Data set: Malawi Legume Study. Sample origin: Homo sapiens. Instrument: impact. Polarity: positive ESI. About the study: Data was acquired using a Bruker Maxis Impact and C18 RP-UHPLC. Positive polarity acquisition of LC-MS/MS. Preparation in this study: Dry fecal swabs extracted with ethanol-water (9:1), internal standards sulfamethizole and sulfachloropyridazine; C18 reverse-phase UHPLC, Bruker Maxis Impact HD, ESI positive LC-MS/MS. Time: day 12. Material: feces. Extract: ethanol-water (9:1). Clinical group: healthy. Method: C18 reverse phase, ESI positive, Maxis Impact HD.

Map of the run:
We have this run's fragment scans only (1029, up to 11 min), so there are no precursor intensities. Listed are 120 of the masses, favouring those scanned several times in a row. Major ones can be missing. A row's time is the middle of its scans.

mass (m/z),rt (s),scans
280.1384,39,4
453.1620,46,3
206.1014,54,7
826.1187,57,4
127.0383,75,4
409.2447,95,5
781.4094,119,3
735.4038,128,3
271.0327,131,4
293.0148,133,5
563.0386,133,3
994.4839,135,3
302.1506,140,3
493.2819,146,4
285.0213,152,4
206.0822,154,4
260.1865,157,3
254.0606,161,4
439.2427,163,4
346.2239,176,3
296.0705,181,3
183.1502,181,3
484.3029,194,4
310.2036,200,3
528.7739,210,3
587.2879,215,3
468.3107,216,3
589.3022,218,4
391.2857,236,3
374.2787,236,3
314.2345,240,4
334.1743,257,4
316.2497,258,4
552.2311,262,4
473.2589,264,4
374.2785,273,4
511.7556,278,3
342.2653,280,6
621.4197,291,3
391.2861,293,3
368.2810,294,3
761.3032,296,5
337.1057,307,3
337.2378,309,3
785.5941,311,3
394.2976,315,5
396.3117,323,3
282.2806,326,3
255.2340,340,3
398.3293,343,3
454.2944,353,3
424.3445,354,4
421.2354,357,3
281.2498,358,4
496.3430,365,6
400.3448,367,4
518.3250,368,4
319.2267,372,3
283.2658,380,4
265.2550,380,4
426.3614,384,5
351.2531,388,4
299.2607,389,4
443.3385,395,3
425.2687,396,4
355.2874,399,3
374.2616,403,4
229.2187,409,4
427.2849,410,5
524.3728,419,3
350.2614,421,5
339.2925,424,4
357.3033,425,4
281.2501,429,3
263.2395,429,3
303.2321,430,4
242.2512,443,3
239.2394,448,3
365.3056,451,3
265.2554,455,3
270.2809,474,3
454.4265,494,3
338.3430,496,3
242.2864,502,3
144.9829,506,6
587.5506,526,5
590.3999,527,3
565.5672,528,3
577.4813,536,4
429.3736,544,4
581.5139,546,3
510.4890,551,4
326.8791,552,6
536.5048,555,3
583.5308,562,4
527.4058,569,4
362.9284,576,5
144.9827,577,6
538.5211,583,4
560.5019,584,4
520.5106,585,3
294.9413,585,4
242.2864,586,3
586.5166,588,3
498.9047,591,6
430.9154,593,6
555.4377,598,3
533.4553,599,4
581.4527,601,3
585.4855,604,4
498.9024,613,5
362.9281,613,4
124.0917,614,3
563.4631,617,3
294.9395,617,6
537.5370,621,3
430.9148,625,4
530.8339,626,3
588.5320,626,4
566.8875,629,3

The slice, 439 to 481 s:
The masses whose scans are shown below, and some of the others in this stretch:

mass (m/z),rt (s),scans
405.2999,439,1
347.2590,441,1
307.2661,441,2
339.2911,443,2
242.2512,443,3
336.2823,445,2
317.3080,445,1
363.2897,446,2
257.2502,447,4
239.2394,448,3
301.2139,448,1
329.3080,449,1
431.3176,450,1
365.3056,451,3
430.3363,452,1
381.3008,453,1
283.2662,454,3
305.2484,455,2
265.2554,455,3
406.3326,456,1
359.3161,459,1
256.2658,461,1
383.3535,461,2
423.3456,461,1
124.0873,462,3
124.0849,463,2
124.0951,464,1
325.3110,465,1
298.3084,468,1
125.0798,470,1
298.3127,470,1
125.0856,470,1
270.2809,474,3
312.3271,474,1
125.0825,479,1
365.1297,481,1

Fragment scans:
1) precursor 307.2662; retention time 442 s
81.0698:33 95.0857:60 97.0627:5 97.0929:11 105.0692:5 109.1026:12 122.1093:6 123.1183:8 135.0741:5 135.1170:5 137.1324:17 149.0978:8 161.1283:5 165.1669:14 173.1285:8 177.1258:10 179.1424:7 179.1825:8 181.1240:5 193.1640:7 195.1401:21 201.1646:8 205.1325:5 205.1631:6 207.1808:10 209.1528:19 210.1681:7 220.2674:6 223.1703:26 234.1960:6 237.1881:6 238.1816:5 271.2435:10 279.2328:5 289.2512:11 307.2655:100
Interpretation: C20H35O2+; most likely C20H34O2 as [M+H]+. No structure assigned. Confidence 0.84.
Annotated peaks:
  81.0698 C6H9+
  95.0857 C7H11+
  105.0692 C8H9+
  109.1026 C8H13+
  123.1183 C9H15+
  135.1170 C10H15+
  137.1324 C10H17+
  149.0978 C10H13O+
  179.1424 C12H19O+
  179.1825 C13H23+
  181.1240 C11H17O2+
  195.1401 C12H19O2+
  209.1528 C13H21O2+ (loss of C7H14)
  223.1703 C14H23O2+ (loss of C6H12)
  237.1881 C15H25O2+ (loss of C5H10)
  271.2435 C20H31+ (loss of 2 H2O)
  279.2328 C18H31O2+ (loss of C2H4)
  289.2512 C20H33O+ (loss of H2O)
  307.2655 C20H35O2+ precursor

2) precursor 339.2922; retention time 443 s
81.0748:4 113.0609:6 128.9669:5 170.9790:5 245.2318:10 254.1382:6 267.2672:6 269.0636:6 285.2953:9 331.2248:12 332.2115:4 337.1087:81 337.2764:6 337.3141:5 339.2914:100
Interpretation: Tentative composition C21H39O3+. A better scan would help confirm this.

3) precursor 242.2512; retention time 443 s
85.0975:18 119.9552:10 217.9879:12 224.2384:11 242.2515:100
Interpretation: Tentative composition C15H32NO+. A better scan would help confirm this.

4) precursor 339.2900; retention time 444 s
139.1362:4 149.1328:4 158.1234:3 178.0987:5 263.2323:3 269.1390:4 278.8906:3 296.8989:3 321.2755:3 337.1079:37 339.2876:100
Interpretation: Tentative composition C21H39O3+. A better scan would help confirm this.

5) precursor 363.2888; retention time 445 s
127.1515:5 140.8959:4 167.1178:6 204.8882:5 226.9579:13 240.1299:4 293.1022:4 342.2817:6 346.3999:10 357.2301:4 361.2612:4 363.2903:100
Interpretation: Composition C21H40NaO3+; not identified further. This ion alone may not settle the call.

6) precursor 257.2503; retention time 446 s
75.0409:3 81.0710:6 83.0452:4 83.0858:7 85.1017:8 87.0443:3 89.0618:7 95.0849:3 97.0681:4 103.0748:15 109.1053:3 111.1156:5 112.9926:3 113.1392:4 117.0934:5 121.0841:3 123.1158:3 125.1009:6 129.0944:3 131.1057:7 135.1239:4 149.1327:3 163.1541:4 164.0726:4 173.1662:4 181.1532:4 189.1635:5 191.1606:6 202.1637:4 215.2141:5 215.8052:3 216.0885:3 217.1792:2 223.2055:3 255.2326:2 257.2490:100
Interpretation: Tentative composition C16H33O2+.

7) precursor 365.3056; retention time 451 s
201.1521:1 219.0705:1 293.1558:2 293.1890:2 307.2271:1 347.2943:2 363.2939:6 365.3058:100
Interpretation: Tentative composition C23H41O3+. A better scan would help confirm this.

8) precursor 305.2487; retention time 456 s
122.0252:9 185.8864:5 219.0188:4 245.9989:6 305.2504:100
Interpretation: Tentative composition C20H33O2+. A better scan would help confirm this.

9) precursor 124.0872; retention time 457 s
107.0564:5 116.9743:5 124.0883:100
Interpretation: Composition C6H10N3+; not identified further. A better scan would help confirm this.

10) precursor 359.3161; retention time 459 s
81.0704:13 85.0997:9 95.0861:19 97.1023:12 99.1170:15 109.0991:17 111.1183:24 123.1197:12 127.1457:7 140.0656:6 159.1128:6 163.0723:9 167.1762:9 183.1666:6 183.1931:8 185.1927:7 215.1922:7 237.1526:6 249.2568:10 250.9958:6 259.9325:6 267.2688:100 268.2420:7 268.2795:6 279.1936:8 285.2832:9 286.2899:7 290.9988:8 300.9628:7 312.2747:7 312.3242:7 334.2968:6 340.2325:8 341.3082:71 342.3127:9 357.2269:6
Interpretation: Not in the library, but it fragments like Ceratodictyol (CCCCCCCCCCC(O)C=CCCCOCC(O)CO) offset by +28.0313 = +C2H4. So [M+H]+ of C21H42O4. Treat the relationship as a lead only.
Annotated peaks:
  81.0704 C6H9+
  95.0861 C7H11+
  97.1023 C7H13+
  99.1170 C7H15+
  111.1183 C8H15+
  249.2568 C18H33+
  267.2688 C18H35O+ (loss of C3H8O3)
  285.2832 C18H37O2+ (loss of C3H6O2)
  341.3082 C21H41O3+ (loss of H2O)

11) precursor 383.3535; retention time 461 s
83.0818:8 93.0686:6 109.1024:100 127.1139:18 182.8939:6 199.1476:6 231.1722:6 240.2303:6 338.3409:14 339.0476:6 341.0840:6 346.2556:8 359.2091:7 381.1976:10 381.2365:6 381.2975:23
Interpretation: Composition C24H47O3+; not identified further. A better scan would help confirm this. Confidence 0.96.
Annotated peaks:
  93.0686 C7H9+
  109.1024 C8H13+
  127.1139 C8H15O+

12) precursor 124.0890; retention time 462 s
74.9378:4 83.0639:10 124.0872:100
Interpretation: Composition C6H10N3+; not identified further. A better scan would help confirm this.

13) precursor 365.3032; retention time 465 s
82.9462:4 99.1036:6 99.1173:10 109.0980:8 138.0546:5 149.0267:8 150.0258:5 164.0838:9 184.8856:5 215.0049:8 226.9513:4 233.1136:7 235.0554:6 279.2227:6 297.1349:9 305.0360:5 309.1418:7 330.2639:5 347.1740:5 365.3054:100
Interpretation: Tentative composition C23H41O3+. A better scan would help confirm this.

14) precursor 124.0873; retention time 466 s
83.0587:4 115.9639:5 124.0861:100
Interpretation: Composition C6H10N3+; not identified further. A better scan would help confirm this.

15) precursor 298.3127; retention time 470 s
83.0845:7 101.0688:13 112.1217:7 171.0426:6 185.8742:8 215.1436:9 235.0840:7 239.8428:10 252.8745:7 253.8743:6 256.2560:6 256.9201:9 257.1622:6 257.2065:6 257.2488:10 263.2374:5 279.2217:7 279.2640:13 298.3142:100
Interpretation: Tentative composition C19H40NO+. A better scan would help confirm this.

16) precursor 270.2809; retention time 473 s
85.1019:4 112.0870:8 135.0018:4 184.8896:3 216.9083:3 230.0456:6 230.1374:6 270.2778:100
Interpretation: Tentative composition C17H36NO+. A better scan would help confirm this.

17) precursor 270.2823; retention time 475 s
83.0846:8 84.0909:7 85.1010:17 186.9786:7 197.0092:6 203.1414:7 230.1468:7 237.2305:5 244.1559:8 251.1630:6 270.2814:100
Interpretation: Tentative composition C17H36NO+. A better scan would help confirm this.

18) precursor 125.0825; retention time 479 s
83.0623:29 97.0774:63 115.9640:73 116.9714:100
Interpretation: Tentative composition C5H9N4+. A better scan would help confirm this.

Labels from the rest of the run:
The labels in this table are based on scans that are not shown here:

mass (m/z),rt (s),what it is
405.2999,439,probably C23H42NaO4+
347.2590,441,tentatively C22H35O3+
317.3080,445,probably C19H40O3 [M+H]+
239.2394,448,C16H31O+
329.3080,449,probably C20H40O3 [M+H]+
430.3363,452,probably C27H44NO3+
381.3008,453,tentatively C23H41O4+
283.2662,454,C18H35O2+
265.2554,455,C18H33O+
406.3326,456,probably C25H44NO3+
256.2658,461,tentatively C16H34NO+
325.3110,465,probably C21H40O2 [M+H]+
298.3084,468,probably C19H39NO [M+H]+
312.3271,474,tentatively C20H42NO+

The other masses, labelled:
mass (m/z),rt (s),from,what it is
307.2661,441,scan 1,probably C20H34O2 [M+H]+
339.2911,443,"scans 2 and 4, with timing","tentatively C21H39O3+, though it may just be [M+Na]+ of the molecule that gives 317.3080 (C19H40O3)"
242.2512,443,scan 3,tentatively C15H32NO+
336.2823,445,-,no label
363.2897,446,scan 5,probably C21H40NaO3+
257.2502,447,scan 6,tentatively C16H33O2+
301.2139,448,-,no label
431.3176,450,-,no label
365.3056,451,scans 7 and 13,tentatively C23H41O3+
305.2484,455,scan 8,tentatively C20H33O2+
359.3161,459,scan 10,probably C21H42O4 [M+H]+
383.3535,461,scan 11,probably C24H47O3+
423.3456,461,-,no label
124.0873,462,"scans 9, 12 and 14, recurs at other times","probably C6H10N3+ (perhaps background, or a peak's tail)"
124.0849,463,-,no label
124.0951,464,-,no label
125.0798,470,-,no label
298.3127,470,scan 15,tentatively C19H40NO+
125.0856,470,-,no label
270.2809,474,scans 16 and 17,tentatively C17H36NO+
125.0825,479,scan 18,tentatively C5H9N4+
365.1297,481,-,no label